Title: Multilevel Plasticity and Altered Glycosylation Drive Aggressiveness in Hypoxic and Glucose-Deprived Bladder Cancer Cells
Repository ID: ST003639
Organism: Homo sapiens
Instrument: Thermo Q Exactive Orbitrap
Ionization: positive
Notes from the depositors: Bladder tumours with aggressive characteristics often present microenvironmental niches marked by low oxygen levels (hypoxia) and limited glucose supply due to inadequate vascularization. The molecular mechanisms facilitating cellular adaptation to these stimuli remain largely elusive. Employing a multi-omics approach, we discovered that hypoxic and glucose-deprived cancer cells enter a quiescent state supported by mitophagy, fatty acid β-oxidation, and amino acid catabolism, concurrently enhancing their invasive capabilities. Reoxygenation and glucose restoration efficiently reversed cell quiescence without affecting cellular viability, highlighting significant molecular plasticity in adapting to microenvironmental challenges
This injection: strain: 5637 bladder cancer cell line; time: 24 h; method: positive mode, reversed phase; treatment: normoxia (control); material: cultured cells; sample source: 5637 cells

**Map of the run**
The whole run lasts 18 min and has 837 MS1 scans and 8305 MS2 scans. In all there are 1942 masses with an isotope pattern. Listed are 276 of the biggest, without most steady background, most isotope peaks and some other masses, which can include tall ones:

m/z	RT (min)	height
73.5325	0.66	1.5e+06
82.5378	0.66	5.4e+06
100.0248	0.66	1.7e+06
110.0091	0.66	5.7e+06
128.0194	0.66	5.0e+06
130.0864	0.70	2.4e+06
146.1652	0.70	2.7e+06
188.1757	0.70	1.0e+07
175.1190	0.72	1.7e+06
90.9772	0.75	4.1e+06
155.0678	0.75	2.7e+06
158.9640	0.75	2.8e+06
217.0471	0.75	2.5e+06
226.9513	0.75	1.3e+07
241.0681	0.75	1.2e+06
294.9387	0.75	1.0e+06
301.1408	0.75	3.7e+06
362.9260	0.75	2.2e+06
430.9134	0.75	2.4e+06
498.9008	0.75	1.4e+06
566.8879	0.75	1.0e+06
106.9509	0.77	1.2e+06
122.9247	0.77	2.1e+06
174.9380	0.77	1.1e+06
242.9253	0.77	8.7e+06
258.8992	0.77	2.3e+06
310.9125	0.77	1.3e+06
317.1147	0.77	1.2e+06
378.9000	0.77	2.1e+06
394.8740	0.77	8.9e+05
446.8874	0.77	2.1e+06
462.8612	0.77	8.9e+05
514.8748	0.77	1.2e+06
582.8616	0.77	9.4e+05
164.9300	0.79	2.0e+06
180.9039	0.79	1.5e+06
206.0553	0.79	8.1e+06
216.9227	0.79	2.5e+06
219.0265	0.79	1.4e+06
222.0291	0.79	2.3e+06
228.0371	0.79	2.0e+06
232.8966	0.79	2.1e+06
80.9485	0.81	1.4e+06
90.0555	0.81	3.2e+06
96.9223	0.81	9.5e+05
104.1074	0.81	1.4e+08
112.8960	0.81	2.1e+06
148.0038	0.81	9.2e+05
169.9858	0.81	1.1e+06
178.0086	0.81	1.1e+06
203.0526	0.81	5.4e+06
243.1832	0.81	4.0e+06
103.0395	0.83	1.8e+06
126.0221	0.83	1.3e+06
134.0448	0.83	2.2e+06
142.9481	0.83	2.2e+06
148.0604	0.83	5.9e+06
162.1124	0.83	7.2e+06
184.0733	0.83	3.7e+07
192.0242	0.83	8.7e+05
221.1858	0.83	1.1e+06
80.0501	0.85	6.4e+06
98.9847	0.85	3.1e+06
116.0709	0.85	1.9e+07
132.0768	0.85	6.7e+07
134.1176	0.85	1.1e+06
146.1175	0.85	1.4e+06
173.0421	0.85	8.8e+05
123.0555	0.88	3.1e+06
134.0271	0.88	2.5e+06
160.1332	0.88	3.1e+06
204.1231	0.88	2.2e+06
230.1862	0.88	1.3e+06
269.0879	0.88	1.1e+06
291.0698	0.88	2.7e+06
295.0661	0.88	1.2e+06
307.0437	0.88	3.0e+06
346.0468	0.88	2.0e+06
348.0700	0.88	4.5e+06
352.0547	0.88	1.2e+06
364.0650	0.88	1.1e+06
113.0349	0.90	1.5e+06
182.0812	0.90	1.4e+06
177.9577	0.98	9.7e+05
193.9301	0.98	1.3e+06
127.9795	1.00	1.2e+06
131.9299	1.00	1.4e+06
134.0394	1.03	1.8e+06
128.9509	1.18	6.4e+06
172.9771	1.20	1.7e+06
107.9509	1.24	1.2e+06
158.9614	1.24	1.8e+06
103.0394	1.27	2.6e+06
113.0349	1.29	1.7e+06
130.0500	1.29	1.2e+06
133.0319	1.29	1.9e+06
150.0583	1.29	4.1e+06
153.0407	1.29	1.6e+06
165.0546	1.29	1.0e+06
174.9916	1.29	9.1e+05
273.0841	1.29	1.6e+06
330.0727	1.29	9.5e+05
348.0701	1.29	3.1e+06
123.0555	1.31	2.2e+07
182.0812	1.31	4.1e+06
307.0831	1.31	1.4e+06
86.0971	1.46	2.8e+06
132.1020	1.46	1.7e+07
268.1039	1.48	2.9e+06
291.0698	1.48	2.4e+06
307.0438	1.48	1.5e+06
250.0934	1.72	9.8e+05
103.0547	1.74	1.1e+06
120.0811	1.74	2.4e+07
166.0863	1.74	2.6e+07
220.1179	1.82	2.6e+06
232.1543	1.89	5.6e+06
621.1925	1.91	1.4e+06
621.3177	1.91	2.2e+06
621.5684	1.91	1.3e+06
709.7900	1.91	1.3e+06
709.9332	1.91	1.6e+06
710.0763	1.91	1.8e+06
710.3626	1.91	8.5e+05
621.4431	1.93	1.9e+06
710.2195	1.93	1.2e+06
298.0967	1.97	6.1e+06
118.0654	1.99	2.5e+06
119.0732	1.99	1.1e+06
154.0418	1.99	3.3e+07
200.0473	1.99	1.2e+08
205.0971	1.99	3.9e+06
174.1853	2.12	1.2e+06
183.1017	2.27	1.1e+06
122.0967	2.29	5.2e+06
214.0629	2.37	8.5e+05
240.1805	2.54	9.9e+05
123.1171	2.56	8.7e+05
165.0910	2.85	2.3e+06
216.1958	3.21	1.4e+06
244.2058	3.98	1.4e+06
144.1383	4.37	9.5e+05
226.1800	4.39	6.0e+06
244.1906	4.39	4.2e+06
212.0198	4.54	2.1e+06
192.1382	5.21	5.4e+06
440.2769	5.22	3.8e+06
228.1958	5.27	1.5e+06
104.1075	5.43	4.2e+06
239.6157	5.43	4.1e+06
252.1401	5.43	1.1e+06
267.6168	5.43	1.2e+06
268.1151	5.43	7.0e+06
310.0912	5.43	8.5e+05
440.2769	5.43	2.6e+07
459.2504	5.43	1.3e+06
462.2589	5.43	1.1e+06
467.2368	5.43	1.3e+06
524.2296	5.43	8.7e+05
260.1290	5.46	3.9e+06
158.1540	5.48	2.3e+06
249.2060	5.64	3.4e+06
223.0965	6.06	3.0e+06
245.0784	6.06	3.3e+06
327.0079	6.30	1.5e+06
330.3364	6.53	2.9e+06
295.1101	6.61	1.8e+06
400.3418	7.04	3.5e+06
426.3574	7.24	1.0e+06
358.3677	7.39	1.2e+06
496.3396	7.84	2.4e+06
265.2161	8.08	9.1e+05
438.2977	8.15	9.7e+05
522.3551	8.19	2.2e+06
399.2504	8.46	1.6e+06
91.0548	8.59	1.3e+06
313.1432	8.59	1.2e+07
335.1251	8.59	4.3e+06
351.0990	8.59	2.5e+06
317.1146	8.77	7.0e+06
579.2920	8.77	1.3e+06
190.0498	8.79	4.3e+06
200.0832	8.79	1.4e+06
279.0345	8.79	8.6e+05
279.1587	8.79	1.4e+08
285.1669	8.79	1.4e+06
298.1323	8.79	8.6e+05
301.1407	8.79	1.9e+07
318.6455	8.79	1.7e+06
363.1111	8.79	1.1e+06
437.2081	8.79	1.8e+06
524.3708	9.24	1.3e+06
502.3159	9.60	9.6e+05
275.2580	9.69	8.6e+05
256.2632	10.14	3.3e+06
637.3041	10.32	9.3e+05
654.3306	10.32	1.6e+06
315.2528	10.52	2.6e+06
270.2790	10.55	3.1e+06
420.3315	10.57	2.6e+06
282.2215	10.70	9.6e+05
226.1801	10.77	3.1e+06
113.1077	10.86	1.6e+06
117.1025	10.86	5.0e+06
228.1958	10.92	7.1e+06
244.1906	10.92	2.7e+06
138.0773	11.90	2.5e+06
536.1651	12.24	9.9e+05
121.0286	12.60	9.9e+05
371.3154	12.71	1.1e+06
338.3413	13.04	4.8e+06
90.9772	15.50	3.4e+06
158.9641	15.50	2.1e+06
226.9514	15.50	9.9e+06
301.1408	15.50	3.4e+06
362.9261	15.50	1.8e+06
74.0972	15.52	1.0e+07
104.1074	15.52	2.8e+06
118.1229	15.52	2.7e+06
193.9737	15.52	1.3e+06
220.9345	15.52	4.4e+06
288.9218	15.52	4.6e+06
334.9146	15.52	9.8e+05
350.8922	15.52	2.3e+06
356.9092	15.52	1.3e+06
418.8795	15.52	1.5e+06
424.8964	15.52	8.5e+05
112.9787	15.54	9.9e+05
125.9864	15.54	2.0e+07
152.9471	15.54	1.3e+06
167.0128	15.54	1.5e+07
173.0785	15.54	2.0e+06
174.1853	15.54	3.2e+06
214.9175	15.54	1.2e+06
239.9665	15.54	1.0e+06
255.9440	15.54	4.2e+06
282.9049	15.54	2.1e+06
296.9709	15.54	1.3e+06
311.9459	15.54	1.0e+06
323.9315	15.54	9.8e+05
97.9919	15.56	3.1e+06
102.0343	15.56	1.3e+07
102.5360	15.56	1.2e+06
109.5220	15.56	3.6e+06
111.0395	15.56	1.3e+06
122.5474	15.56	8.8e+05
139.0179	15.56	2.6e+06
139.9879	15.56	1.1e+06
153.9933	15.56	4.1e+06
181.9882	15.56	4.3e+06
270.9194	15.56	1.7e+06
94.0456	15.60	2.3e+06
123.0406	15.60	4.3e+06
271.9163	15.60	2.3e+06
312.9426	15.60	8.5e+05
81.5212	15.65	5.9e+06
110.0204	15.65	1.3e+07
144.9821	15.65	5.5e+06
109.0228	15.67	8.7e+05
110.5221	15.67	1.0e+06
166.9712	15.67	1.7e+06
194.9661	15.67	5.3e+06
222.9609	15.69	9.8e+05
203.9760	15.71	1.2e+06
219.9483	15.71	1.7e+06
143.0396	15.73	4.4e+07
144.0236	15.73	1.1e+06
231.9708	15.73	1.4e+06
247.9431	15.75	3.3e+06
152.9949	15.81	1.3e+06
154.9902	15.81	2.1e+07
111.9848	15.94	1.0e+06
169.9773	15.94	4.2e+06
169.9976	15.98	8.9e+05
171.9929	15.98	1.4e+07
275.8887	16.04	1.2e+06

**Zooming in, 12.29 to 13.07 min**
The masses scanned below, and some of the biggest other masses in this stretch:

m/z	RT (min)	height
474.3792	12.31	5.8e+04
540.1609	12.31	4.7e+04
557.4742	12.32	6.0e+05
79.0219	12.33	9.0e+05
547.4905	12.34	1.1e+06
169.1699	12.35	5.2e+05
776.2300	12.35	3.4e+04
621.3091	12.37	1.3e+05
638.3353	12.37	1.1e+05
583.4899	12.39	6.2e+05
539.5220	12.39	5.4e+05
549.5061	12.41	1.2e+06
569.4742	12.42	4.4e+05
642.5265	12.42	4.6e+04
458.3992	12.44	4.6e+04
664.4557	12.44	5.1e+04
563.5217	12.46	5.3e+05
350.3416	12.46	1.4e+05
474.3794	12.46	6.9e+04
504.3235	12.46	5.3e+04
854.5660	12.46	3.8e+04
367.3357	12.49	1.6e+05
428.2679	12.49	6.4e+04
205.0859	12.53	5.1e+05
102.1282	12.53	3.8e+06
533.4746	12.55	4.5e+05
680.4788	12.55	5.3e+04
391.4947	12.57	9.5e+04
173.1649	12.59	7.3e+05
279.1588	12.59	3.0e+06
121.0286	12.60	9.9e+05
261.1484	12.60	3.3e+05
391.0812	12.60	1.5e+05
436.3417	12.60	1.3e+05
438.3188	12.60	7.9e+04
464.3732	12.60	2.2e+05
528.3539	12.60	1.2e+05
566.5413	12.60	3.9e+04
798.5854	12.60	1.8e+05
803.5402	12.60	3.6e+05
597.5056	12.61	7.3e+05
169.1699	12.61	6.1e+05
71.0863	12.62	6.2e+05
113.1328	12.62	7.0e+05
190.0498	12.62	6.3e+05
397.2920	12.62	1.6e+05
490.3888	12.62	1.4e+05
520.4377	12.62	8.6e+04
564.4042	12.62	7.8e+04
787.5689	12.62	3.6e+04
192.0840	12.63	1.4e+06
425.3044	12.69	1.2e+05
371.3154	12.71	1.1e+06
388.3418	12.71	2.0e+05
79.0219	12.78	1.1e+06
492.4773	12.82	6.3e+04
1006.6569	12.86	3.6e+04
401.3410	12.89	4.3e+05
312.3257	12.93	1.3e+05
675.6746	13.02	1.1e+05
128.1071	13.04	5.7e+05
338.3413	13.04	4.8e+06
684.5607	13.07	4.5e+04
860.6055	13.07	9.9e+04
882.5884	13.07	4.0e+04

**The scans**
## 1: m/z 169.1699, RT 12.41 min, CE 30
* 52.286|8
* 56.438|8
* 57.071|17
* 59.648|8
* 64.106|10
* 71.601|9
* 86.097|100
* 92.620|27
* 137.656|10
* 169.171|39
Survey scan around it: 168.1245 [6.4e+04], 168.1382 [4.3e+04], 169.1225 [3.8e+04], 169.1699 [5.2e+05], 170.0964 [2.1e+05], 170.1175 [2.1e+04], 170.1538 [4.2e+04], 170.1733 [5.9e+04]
Likely formula C10H20N2 ([M+H]+, ion C10H21N2+). Estimated probability 0.72. Likely class: Organonitrogen compounds.
Fragment ions: 169.171 precursor; 86.097 C5H12N+ loss of C5H9N; 57.071 C4H9+

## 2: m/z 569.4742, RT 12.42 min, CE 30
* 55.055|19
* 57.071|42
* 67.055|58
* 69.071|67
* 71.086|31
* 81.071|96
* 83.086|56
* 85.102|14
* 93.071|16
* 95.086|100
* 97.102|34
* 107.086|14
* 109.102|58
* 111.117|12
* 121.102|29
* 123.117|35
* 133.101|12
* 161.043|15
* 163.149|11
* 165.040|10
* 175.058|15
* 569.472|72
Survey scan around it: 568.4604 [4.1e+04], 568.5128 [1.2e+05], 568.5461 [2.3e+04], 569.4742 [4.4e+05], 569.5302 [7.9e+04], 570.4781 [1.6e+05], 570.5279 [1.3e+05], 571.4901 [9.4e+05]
Fragments with one fitting formula: 163.149 C12H19+, 123.117 C9H15+, 121.102 C9H13+, 111.117 C8H15+, 109.102 C8H13+, 107.086 C8H11+, 97.102 C7H13+, 95.086 C7H11+, 93.071 C7H9+, 85.102 C6H13+, 83.086 C6H11+, 81.071 C6H9+, 71.086 C5H11+, 69.071 C5H9+, 67.055 C5H7+, 57.071 C4H9+.

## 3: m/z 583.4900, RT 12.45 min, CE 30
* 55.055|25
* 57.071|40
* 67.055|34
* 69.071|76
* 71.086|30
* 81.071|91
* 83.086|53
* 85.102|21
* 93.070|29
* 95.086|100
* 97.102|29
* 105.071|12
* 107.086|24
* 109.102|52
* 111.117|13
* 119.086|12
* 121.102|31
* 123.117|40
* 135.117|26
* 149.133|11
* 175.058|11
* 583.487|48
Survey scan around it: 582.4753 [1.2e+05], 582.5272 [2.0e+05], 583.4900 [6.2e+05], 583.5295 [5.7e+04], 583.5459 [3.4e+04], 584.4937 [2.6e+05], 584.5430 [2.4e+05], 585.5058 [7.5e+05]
Fragments with one fitting formula: 149.133 C11H17+, 123.117 C9H15+, 121.102 C9H13+, 119.086 C9H11+, 111.117 C8H15+, 109.102 C8H13+, 107.086 C8H11+, 105.071 C8H9+, 97.102 C7H13+, 95.086 C7H11+, 93.070 C7H9+, 85.102 C6H13+, 83.086 C6H11+, 81.071 C6H9+, 71.086 C5H11+, 69.071 C5H9+, 67.055 C5H7+, 55.055 C4H7+.

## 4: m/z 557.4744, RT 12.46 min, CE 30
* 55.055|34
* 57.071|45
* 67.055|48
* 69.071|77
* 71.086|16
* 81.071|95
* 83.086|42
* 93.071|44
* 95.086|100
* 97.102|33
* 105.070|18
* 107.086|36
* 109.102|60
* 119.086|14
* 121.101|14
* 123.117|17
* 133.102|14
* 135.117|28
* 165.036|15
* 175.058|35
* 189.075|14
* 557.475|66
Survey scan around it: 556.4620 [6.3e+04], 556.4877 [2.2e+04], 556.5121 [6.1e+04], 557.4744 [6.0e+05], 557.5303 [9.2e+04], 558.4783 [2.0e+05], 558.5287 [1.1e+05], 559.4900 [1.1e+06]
Fragments with one fitting formula: 133.102 C10H13+, 123.117 C9H15+, 121.101 C9H13+, 119.086 C9H11+, 109.102 C8H13+, 107.086 C8H11+, 105.070 C8H9+, 97.102 C7H13+, 95.086 C7H11+, 93.071 C7H9+, 83.086 C6H11+, 81.071 C6H9+, 71.086 C5H11+, 67.055 C5H7+, 55.055 C4H7+.

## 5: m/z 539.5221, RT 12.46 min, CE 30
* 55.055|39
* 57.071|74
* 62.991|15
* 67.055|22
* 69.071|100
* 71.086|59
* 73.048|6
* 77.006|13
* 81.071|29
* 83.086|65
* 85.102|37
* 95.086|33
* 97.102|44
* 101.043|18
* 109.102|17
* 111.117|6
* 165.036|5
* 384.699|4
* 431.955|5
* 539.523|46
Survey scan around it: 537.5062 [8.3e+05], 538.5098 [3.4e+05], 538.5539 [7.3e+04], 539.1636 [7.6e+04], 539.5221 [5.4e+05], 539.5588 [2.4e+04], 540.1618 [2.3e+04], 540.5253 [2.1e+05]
Fragments with one fitting formula: 111.117 C8H15+, 109.102 C8H13+, 97.102 C7H13+, 95.086 C7H11+, 85.102 C6H13+, 83.086 C6H11+, 81.071 C6H9+, 71.086 C5H11+, 69.071 C5H9+, 67.055 C5H7+.

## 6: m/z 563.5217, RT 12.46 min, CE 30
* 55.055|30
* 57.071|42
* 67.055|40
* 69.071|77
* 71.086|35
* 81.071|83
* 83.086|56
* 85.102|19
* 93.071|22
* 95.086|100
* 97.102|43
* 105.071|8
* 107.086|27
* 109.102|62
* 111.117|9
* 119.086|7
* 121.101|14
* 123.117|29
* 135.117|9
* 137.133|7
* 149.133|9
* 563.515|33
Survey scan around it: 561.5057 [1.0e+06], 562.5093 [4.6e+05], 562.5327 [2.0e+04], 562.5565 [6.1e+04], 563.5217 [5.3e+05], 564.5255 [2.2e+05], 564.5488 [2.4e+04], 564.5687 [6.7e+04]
Fragments with one fitting formula: 149.133 C11H17+, 137.133 C10H17+, 123.117 C9H15+, 121.101 C9H13+, 119.086 C9H11+, 111.117 C8H15+, 109.102 C8H13+, 107.086 C8H11+, 105.071 C8H9+, 97.102 C7H13+, 95.086 C7H11+, 93.071 C7H9+, 85.102 C6H13+, 83.086 C6H11+, 81.071 C6H9+, 71.086 C5H11+, 69.071 C5H9+, 67.055 C5H7+, 57.071 C4H9+, 55.055 C4H7+. Tentative formulas, best first: C37H71OS+ 0.29.

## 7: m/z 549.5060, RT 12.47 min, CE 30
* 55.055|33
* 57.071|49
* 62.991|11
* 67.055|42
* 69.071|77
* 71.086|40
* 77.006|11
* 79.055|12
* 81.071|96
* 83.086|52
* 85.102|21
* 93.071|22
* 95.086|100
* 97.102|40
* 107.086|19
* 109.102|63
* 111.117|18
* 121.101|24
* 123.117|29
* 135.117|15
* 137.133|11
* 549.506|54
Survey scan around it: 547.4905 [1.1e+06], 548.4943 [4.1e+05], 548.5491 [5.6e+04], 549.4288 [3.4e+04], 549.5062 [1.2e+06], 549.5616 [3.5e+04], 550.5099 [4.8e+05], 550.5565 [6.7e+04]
Fragments with one fitting formula: 137.133 C10H17+, 135.117 C10H15+, 123.117 C9H15+, 121.101 C9H13+, 111.117 C8H15+, 109.102 C8H13+, 107.086 C8H11+, 97.102 C7H13+, 95.086 C7H11+, 93.071 C7H9+, 85.102 C6H13+, 83.086 C6H11+, 81.071 C6H9+, 79.055 C6H7+, 71.086 C5H11+, 69.071 C5H9+, 67.055 C5H7+, 57.071 C4H9+, 55.055 C4H7+. Tentative formulas, best first: C36H69OS+ 0.42.

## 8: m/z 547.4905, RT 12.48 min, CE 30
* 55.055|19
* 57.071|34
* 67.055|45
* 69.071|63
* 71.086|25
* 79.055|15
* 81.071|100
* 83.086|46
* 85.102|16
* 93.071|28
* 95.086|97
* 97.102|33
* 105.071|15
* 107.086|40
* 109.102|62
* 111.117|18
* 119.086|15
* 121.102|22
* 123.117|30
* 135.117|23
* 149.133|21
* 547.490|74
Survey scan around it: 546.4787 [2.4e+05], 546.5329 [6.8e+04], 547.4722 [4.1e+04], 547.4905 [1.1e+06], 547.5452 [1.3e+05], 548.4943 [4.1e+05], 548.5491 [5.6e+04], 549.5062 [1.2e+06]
Fragments with one fitting formula: 149.133 C11H17+, 135.117 C10H15+, 123.117 C9H15+, 121.102 C9H13+, 119.086 C9H11+, 111.117 C8H15+, 109.102 C8H13+, 107.086 C8H11+, 105.071 C8H9+, 97.102 C7H13+, 95.086 C7H11+, 93.071 C7H9+, 85.102 C6H13+, 83.086 C6H11+, 81.071 C6H9+, 79.055 C6H7+, 71.086 C5H11+, 69.071 C5H9+, 67.055 C5H7+, 55.055 C4H7+. Tentative formulas, best first: C36H67OS+ 0.41.

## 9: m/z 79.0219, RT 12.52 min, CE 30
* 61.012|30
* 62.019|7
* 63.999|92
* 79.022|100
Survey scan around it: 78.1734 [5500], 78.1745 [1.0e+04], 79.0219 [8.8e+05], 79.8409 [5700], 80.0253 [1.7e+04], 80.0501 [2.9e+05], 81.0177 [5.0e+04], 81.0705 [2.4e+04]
Ion formula probably C2H7OS+. Estimated probability 0.90.
Chance of each structure for C2H6OS [M+H]+: Dimethyl sulfoxide, C[S+](C)[O-]: 41%; 2-Mercaptoethanol, OCCS: 4%; not listed: 55%
Fragment ions: 79.022 precursor; 61.012 C2H5S+ loss of H2O

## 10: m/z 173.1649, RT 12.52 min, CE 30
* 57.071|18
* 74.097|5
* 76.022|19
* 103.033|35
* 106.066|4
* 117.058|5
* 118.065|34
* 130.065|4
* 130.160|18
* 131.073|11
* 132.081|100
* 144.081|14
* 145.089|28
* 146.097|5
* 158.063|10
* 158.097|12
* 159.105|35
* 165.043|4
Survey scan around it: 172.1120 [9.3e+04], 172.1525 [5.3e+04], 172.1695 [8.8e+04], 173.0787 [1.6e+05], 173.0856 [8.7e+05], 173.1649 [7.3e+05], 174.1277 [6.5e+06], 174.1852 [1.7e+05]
Ion formula probably C9H21N2O+. This spectrum alone may not be enough to confirm it. Much of the strong signal is not assigned to this ion. The spectrum may be mixed.

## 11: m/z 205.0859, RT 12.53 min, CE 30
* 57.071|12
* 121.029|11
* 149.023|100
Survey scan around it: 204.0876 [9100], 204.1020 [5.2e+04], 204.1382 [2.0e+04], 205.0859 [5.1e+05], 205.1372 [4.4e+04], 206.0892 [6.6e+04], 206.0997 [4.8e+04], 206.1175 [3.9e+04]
Likely Monobutyl phthalate, CCCCOC(=O)c1ccccc1C(=O)O or a close isomer (C12H14O4, [M+H-H2O]+). Estimated probability 0.86. Likely class: Benzene and substituted derivatives.
Chance of each structure for C12H14O4 [M+H-H2O]+: Monobutyl phthalate, CCCCOC(=O)c1ccccc1C(=O)O: 41%; not listed: 59%
Fragment ions: 149.023 C8H5O3+ loss of C4H8; 121.029 C7H5O2+ loss of C5H8O; 57.071 C4H9+

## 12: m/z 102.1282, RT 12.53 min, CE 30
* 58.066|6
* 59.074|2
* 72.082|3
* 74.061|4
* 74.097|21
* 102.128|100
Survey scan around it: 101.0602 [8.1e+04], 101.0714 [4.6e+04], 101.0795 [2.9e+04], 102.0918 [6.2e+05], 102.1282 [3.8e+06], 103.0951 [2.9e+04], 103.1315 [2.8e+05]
Likely Triethylamine, CCN(CC)CC (C6H15N, [M+H]+). Estimated probability 0.76. Likely class: Organonitrogen compounds.
Chance of each structure for C6H15N [M+H]+: Triethylamine, CCN(CC)CC: 76%; not listed: 24%
Fragment ions: 102.128 precursor; 74.097 C4H12N+ loss of C2H4; 72.082 C4H10N+ loss of C2H6; 58.066 C3H8N+ loss of C3H8

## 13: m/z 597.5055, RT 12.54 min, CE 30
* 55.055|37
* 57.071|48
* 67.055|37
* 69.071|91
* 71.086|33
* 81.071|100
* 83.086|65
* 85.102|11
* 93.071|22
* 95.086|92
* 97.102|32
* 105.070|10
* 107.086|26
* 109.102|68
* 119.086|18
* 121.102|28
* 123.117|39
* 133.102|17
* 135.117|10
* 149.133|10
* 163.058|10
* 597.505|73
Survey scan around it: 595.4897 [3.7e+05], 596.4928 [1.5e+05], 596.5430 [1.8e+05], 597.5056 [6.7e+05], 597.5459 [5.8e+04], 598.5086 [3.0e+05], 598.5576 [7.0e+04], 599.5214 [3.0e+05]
Fragments with one fitting formula: 149.133 C11H17+, 135.117 C10H15+, 133.102 C10H13+, 123.117 C9H15+, 121.102 C9H13+, 119.086 C9H11+, 109.102 C8H13+, 107.086 C8H11+, 105.070 C8H9+, 97.102 C7H13+, 95.086 C7H11+, 93.071 C7H9+, 85.102 C6H13+, 83.086 C6H11+, 81.071 C6H9+, 71.086 C5H11+, 69.071 C5H9+, 67.055 C5H7+, 57.071 C4H9+.

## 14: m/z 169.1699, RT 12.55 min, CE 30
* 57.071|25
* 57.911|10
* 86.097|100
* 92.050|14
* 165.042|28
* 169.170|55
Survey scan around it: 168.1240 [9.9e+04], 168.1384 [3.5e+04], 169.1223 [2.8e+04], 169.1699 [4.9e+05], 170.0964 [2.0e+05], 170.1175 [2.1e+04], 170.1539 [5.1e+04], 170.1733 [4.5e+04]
Likely formula C10H20N2 ([M+H]+, ion C10H21N2+). Estimated probability 0.81. Likely class: Organonitrogen compounds.
Fragment ions: 169.170 precursor; 86.097 C5H12N+ loss of C5H9N; 57.071 C4H9+

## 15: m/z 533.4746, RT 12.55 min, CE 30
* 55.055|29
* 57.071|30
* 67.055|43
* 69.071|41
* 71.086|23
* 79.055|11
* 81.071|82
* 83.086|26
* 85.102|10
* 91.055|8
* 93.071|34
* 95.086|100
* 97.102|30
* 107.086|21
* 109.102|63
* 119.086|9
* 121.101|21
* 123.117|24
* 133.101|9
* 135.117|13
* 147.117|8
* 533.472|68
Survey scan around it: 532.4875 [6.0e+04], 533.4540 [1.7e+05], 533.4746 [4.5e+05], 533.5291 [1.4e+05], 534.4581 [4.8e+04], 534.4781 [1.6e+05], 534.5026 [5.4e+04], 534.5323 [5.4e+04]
Tentative formulas, best first: C35H65OS+ 0.52. Under C35H65OS+: assigned ions: 147.117 C11H15+, 135.117 C10H15+, 133.101 C10H13+, 123.117 C9H15+, 121.101 C9H13+, 119.086 C9H11+, 109.102 C8H13+, 107.086 C8H11+, 97.102 C7H13+, 95.086 C7H11+, 93.071 C7H9+, 91.055 C7H7+, 85.102 C6H13+, 83.086 C6H11+, 81.071 C6H9+, 79.055 C6H7+, 71.086 C5H11+, 69.071 C5H9+, 67.055 C5H7+, 57.071 C4H9+, 55.055 C4H7+.

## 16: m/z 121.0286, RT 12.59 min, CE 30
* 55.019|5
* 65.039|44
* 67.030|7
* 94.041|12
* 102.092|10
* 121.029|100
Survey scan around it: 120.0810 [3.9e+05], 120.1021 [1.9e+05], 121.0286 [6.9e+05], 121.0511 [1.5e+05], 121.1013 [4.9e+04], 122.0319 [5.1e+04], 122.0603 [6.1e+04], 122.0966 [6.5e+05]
The ion is C7H5O2+. A better scan would help confirm this. Estimated probability 0.98.
Fragment ions: 121.029 precursor; 65.039 C5H5+ loss of C2O2; 55.019 C3H3O+ loss of C4H2O

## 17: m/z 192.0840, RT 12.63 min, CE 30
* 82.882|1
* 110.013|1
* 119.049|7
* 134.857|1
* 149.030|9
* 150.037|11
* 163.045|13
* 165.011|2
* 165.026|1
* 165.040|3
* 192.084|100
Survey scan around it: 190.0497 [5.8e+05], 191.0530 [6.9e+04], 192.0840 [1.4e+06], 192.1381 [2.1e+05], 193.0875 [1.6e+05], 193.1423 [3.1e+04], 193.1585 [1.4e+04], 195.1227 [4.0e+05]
The ion is C11H14NS+. A better scan would help confirm this.

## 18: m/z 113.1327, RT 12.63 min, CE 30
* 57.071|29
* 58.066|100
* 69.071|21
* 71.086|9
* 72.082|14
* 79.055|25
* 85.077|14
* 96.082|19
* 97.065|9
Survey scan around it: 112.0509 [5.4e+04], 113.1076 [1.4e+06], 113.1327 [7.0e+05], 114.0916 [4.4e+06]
Ion formula probably C8H17+. This spectrum alone may not be enough to confirm it. Much of the strong signal is not assigned to this ion. The spectrum may be mixed.

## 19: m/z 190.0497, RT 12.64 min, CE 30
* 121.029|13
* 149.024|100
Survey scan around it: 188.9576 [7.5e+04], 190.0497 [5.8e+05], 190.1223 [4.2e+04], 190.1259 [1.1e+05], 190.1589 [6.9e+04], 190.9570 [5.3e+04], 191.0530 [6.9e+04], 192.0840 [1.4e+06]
Ion formula probably C10H8NO3+. Estimated probability 0.57.
Fragment ions: 149.024 C8H5O3+ loss of C2H3N; 121.029 C7H5O2+ loss of C3H3NO

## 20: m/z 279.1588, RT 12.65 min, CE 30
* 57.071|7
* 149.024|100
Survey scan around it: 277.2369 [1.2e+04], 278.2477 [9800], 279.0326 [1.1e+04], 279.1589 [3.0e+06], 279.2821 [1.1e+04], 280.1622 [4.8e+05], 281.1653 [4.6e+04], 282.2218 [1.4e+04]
Tentatively Dibutyl phthalate, CCCCOC(=O)c1ccccc1C(=O)OCCCC or a related isomer (C16H22O4, [M+H]+). Estimated probability 0.68. Likely class: Benzene and substituted derivatives.
Fragment ions: 149.024 C8H5O3+; 57.071 C4H9+

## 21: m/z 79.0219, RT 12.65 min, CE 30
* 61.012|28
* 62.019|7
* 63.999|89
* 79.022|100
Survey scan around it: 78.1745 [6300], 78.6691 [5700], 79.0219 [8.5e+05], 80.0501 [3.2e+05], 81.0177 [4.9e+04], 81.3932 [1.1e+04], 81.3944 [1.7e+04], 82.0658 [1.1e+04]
Ion formula probably C2H7OS+. Estimated probability 0.90.
Chance of each structure for C2H6OS [M+H]+: Dimethyl sulfoxide, C[S+](C)[O-]: 41%; 2-Mercaptoethanol, OCCS: 4%; not listed: 55%
Fragment ions: 79.022 precursor; 61.012 C2H5S+ loss of H2O

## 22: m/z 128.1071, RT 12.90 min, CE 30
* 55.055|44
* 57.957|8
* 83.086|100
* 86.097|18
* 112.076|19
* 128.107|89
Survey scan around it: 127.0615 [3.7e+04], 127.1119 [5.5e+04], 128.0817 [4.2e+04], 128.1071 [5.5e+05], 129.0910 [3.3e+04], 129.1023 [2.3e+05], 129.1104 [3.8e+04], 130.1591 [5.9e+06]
The ion is C7H14NO+. Estimated probability 1.00.
Chance of each structure for C7H13NO [M+H]+: N-Cyclohexylformamide, O=CNC1CCCCC1: 48%; Cyclohexanecarboxamide, NC(=O)C1CCCCC1: 9%; not listed: 43%
Fragment ions: 128.107 precursor; 112.076 C6H10NO+ loss of CH4; 86.097 C5H12N+ loss of C2H2O; 83.086 C6H11+ loss of CH3NO; 55.055 C4H7+ loss of C3H7NO

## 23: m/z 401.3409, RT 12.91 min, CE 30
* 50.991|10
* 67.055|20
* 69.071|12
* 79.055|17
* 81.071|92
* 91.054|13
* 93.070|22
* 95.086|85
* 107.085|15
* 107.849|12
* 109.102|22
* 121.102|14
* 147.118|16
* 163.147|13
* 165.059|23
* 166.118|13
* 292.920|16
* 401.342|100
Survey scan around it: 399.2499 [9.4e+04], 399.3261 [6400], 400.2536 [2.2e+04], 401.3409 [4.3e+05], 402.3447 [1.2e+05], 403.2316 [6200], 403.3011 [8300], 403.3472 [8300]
The ion is C27H45O2+. Estimated probability 0.99. Likely class: Steroids and steroid derivatives.
Fragment ions: 401.342 precursor; 147.118 C11H15+; 121.102 C9H13+; 109.102 C8H13+; 107.085 C8H11+; 95.086 C7H11+; 93.070 C7H9+; 91.054 C7H7+; 81.071 C6H9+; 79.055 C6H7+; 69.071 C5H9+; 67.055 C5H7+

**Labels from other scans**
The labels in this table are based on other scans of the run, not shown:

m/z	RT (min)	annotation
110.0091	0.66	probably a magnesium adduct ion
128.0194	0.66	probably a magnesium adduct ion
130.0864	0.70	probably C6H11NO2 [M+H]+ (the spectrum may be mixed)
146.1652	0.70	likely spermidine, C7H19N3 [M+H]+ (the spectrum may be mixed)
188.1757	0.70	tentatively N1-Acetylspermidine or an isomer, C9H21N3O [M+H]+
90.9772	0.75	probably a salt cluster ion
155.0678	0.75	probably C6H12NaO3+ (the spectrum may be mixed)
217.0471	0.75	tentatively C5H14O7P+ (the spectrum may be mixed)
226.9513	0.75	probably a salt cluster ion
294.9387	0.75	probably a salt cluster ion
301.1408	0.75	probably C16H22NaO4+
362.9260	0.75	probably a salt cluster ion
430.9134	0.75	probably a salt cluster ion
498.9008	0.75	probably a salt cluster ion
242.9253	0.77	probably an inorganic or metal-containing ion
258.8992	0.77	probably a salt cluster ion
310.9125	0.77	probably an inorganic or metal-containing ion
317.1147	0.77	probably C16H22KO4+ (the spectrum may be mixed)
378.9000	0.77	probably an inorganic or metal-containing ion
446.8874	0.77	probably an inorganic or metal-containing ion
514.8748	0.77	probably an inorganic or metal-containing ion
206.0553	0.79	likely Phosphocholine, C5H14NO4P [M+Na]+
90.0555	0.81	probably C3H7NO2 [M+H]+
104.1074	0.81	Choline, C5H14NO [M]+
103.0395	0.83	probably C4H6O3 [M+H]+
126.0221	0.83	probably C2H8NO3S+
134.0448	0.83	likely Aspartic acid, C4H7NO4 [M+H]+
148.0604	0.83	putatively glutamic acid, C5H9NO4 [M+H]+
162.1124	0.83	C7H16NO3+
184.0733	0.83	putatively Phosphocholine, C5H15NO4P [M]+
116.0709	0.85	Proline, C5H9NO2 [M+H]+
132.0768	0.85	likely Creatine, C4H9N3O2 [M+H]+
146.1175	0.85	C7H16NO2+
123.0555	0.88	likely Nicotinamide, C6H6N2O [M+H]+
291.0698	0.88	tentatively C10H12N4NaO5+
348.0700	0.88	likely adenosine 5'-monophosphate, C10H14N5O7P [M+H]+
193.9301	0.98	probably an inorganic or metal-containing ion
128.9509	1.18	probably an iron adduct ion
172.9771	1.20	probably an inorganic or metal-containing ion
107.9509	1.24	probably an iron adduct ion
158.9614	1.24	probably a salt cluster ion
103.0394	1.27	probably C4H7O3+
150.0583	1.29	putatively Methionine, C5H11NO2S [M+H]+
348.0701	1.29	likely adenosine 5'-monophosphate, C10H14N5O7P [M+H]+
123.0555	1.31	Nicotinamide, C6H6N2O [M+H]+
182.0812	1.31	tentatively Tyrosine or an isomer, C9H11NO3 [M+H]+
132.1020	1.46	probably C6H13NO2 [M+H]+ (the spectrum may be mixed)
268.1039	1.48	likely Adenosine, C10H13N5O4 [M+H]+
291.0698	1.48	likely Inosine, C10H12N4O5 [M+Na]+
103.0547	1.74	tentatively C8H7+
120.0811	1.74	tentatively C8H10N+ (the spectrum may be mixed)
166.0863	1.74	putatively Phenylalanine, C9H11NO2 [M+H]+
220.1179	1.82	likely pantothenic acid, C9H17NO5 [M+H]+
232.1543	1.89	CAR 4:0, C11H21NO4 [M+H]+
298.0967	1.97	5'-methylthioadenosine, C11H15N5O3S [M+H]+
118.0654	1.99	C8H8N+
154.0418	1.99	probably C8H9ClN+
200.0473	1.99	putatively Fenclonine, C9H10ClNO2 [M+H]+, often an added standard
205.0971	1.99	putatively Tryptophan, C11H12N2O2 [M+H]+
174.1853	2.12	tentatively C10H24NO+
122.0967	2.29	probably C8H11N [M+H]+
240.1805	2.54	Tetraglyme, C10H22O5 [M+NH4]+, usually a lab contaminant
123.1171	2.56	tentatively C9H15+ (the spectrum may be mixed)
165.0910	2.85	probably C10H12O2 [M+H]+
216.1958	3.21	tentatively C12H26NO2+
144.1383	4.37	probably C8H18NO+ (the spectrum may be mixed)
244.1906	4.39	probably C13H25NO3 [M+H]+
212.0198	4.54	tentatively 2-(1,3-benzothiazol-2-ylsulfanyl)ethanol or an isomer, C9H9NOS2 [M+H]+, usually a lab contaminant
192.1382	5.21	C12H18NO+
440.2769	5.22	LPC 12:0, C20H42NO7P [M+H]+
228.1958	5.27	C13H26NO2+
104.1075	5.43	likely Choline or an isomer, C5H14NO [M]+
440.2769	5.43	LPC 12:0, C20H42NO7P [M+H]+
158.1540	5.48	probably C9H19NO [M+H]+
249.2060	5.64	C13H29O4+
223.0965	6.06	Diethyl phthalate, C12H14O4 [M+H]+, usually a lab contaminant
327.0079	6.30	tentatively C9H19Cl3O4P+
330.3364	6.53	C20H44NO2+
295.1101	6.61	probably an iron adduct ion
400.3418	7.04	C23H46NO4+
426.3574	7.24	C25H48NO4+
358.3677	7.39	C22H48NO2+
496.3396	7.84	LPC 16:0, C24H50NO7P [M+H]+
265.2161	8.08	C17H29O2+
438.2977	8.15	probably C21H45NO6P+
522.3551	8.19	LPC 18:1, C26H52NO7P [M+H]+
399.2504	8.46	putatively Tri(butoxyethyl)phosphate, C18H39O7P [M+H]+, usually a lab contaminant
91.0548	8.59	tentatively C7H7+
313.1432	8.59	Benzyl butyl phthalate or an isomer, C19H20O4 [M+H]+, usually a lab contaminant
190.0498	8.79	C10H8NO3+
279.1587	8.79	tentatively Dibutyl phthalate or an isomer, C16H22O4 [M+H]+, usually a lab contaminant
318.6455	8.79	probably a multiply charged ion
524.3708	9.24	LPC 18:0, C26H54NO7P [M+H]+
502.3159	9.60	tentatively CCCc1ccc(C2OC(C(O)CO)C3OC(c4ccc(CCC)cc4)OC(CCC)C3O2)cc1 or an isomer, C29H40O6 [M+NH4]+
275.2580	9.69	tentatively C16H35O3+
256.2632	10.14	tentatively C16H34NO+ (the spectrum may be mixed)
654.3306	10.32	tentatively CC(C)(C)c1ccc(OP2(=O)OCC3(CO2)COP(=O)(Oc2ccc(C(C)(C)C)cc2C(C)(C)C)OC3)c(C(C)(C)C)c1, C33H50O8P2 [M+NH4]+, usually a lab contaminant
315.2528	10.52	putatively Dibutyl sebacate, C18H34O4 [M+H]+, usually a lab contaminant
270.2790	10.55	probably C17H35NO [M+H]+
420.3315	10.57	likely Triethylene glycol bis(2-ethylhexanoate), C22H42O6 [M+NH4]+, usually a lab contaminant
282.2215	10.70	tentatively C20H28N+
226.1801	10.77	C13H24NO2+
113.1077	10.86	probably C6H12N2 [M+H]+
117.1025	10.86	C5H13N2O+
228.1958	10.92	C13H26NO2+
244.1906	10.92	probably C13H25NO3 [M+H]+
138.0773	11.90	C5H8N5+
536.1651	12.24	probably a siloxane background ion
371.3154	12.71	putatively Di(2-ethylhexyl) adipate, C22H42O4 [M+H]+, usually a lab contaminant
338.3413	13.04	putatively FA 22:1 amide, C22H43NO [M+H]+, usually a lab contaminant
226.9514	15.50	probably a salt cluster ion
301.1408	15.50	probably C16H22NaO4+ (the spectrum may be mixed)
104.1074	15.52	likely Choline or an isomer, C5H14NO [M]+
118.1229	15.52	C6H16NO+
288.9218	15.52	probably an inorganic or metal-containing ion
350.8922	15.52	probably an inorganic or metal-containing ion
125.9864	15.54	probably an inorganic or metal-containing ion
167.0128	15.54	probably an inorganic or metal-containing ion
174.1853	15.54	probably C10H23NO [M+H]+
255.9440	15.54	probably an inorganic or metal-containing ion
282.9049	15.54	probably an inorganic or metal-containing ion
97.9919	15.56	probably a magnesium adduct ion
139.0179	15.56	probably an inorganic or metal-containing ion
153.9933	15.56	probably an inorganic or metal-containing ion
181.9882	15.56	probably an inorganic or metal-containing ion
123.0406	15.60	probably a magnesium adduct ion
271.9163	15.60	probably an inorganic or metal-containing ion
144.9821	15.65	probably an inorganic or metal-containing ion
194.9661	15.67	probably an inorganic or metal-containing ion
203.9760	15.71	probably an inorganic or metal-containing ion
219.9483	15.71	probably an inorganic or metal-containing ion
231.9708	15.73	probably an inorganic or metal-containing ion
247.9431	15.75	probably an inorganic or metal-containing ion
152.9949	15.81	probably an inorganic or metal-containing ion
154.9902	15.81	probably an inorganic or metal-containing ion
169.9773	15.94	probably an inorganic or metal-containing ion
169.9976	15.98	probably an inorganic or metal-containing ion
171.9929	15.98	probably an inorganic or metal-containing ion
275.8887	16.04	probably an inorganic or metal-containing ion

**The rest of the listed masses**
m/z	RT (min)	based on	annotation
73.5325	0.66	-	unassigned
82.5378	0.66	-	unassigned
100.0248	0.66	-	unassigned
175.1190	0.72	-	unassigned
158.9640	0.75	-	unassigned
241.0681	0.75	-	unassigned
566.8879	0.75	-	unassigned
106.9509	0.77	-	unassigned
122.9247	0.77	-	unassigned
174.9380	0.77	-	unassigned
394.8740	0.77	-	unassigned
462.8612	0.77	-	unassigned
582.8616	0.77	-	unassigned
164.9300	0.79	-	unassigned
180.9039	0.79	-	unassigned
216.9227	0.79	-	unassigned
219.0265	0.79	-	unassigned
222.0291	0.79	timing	probably [M+K]+ of the molecule that gives 206.0553 (likely Phosphocholine)
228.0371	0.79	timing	probably [M+2Na-H]+ of the molecule that gives 206.0553 (likely Phosphocholine)
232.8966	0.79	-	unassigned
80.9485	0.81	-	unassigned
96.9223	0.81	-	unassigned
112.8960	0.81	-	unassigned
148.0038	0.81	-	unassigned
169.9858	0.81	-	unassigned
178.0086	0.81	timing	probably [M+2Na-H]+ of the molecule that gives 134.0448 (likely Aspartic acid)
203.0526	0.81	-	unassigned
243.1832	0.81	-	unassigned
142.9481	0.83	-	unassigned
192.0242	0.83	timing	probably [M+2Na-H]+ of the molecule that gives 148.0604 (putatively glutamic acid)
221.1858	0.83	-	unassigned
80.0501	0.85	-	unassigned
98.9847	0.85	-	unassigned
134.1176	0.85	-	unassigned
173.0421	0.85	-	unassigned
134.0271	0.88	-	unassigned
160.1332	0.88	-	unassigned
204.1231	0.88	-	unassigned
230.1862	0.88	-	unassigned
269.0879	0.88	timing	probably [M+H]+ of the molecule that gives 291.0698 (tentatively C10H12N4O5)
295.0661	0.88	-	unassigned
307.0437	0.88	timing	probably [M+K]+ of the molecule that gives 291.0698 (tentatively C10H12N4O5)
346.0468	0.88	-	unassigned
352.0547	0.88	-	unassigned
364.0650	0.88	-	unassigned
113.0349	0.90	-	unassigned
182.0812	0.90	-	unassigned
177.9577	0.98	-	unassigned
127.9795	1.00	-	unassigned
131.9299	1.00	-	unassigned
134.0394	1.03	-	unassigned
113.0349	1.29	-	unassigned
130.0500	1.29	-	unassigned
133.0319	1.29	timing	probably [M+H-NH3]+ of the molecule that gives 150.0583 (putatively Methionine)
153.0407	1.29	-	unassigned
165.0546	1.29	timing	probably [M+H-NH3]+ of the molecule that gives 182.0812 (tentatively Tyrosine or an isomer)
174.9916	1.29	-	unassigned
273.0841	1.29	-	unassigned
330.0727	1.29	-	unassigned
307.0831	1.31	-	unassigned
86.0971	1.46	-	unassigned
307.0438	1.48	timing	probably [M+K]+ of the molecule that gives 291.0698 (likely Inosine)
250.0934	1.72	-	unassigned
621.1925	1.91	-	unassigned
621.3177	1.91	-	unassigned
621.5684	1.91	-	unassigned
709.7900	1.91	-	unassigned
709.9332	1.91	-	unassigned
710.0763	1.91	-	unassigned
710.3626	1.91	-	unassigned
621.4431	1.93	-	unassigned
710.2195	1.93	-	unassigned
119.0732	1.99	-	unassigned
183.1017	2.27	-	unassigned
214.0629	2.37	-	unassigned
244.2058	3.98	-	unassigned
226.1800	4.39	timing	probably [M+H-H2O]+ of the molecule that gives 244.1906 (C13H25NO3)
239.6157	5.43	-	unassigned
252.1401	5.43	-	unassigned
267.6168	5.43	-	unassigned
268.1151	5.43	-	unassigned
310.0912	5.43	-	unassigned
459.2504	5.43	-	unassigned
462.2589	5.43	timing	probably [M+Na]+ of the molecule that gives 440.2769 (LPC 12:0)
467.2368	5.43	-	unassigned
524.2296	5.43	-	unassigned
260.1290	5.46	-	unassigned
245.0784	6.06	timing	probably [M+Na]+ of the molecule that gives 223.0965 (Diethyl phthalate), usually a lab contaminant
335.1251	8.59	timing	probably [M+Na]+ of the molecule that gives 313.1432 (Benzyl butyl phthalate or an isomer), usually a lab contaminant
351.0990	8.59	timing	probably [M+K]+ of the molecule that gives 313.1432 (Benzyl butyl phthalate or an isomer), usually a lab contaminant
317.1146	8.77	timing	probably [M+K]+ of the molecule that gives 279.1587 (tentatively Dibutyl phthalate or an isomer), usually a lab contaminant
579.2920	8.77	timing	probably [2M+Na]+ of the molecule that gives 279.1587 (tentatively Dibutyl phthalate or an isomer), usually a lab contaminant
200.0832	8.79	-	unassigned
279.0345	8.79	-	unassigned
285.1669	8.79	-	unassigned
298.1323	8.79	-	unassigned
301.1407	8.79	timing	probably [M+Na]+ of the molecule that gives 279.1587 (tentatively Dibutyl phthalate or an isomer), usually a lab contaminant
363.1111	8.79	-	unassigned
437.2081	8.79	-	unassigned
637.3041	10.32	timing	probably [M+H]+ of the molecule that gives 654.3306 (C33H50O8P2), usually a lab contaminant
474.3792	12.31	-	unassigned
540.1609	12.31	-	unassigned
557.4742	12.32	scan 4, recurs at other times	unassigned (perhaps background, or a peak's tail)
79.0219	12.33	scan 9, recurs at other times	tentatively C2H7OS+ (perhaps background, or a peak's tail)
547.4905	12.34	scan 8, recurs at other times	unassigned (perhaps background, or a peak's tail)
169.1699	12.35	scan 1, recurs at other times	probably C10H20N2 [M+H]+ (perhaps background, or a peak's tail)
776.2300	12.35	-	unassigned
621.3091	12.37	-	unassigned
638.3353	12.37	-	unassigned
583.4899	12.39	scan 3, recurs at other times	unassigned (perhaps background, or a peak's tail)
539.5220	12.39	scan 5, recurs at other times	unassigned (perhaps background, or a peak's tail)
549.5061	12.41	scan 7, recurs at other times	unassigned (perhaps background, or a peak's tail)
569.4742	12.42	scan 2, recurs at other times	unassigned (perhaps background, or a peak's tail)
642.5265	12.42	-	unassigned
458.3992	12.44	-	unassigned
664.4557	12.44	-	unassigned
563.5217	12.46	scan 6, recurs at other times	unassigned (perhaps background, or a peak's tail)
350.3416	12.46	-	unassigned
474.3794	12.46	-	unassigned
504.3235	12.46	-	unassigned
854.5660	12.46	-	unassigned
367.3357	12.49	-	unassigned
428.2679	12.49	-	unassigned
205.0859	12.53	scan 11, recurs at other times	likely Monobutyl phthalate or an isomer, C12H14O4 [M+H-H2O]+, usually a lab contaminant (perhaps background, or a peak's tail)
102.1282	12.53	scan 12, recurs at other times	likely Triethylamine, C6H15N [M+H]+, usually a lab contaminant (perhaps background, or a peak's tail)
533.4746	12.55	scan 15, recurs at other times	unassigned (perhaps background, or a peak's tail)
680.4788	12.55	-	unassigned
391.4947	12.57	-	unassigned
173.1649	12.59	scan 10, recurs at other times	tentatively C9H21N2O+ (the spectrum may be mixed) (perhaps background, or a peak's tail)
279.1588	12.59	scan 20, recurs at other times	tentatively Dibutyl phthalate or an isomer, C16H22O4 [M+H]+, usually a lab contaminant (perhaps background, or a peak's tail)
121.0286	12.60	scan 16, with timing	C7H5O2+, probably an in-source fragment of the molecule that gives 190.0498 (tentatively C10H8NO3+)
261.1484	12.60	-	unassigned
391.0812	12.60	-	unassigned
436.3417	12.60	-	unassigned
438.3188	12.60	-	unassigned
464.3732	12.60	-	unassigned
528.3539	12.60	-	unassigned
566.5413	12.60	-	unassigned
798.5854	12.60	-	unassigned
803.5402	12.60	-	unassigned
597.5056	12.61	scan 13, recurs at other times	unassigned (perhaps background, or a peak's tail)
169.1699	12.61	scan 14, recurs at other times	probably C10H20N2 [M+H]+ (perhaps background, or a peak's tail)
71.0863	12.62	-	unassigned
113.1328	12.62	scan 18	tentatively C8H17+ (the spectrum may be mixed)
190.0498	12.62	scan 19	tentatively C10H8NO3+
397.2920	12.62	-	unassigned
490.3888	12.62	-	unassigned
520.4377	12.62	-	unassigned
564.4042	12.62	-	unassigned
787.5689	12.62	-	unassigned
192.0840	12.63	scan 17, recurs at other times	probably C11H14NS+ (perhaps background, or a peak's tail)
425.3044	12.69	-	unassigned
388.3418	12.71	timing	probably [M+NH4]+ of the molecule that gives 371.3154 (putatively Di(2-ethylhexyl) adipate), usually a lab contaminant
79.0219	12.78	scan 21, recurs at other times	tentatively C2H7OS+ (perhaps background, or a peak's tail)
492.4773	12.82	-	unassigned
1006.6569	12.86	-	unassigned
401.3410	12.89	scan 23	C27H45O2+
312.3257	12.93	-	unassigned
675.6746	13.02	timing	probably [2M+H]+ of the molecule that gives 338.3413 (putatively FA 22:1 amide), usually a lab contaminant
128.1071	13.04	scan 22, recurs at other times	C7H14NO+ (perhaps background, or a peak's tail)
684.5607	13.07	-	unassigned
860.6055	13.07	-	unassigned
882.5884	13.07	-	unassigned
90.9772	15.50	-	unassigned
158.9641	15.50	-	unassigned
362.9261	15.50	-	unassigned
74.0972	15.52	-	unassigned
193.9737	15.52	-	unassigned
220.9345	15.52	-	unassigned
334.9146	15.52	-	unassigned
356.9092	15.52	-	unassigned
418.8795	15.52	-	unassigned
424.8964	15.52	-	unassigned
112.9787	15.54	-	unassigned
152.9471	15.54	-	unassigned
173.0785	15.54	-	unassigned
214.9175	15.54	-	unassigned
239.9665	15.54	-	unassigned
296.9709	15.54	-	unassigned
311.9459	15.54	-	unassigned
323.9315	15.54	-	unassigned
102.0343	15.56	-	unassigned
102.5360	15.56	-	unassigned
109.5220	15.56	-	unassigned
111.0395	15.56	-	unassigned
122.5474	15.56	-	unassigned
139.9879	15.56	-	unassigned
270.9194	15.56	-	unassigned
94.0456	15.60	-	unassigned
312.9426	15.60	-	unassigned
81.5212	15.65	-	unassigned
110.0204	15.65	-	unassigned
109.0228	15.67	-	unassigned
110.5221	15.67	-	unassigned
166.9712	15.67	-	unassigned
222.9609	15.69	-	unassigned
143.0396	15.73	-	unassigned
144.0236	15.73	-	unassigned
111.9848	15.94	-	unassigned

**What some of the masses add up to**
- At 0.79 min, 3 masses probably come from one molecule, likely Phosphocholine (C5H14NO4P): 206.0553 [M+Na]+, 222.0291 [M+K]+ and 228.0371 [M+2Na-H]+.
- At 0.83 min, 2 masses probably come from one molecule, putatively glutamic acid (C5H9NO4): 148.0604 [M+H]+ and 192.0242 [M+2Na-H]+.
- At 0.83 min, 2 masses probably come from one molecule, likely Aspartic acid (C4H7NO4): 134.0448 [M+H]+ and 178.0086 [M+2Na-H]+.
- At 0.88 min, 3 masses probably come from one molecule, C10H12N4O5: 291.0698 [M+Na]+, 269.0879 [M+H]+ and 307.0437 [M+K]+.
- At 1.29 min, 2 masses probably come from one molecule, putatively Methionine (C5H11NO2S): 150.0583 [M+H]+ and 133.0319 [M+H-NH3]+.
- At 1.31 min, 2 masses probably come from one molecule, tentatively Tyrosine or an isomer (C9H11NO3): 182.0812 [M+H]+ and 165.0546 [M+H-NH3]+.
- At 1.48 min, 2 masses probably come from one molecule, likely Inosine (C10H12N4O5): 291.0698 [M+Na]+ and 307.0438 [M+K]+.
- At 4.39 min, 2 masses probably come from one molecule, C13H25NO3: 244.1906 [M+H]+ and 226.1800 [M+H-H2O]+.
- At 5.43 min, 2 masses probably come from one molecule, LPC 12:0 (C20H42NO7P): 440.2769 [M+H]+ and 462.2589 [M+Na]+.
- At 6.06 min, 2 masses probably come from one molecule, Diethyl phthalate (C12H14O4), usually a lab contaminant: 223.0965 [M+H]+ and 245.0784 [M+Na]+.
- At 8.59 min, 3 masses probably come from one molecule, Benzyl butyl phthalate or an isomer (C19H20O4), usually a lab contaminant: 313.1432 [M+H]+, 335.1251 [M+Na]+ and 351.0990 [M+K]+.
- At 8.79 min, 4 masses probably come from one molecule, tentatively Dibutyl phthalate or an isomer (C16H22O4), usually a lab contaminant: 279.1587 [M+H]+, 301.1407 [M+Na]+, 317.1146 [M+K]+ and 579.2920 [2M+Na]+.
- At 10.32 min, 2 masses probably come from one molecule, tentatively CC(C)(C)c1ccc(OP2(=O)OCC3(CO2)COP(=O)(Oc2ccc(C(C)(C)C)cc2C(C)(C)C)OC3)c(C(C)(C)C)c1 (C33H50O8P2), usually a lab contaminant: 654.3306 [M+NH4]+ and 637.3041 [M+H]+.
- At 12.71 min, 2 masses probably come from one molecule, putatively Di(2-ethylhexyl) adipate (C22H42O4), usually a lab contaminant: 371.3154 [M+H]+ and 388.3418 [M+NH4]+.
- At 13.04 min, 2 masses probably come from one molecule, putatively FA 22:1 amide (C22H43NO), usually a lab contaminant: 338.3413 [M+H]+ and 675.6746 [2M+H]+.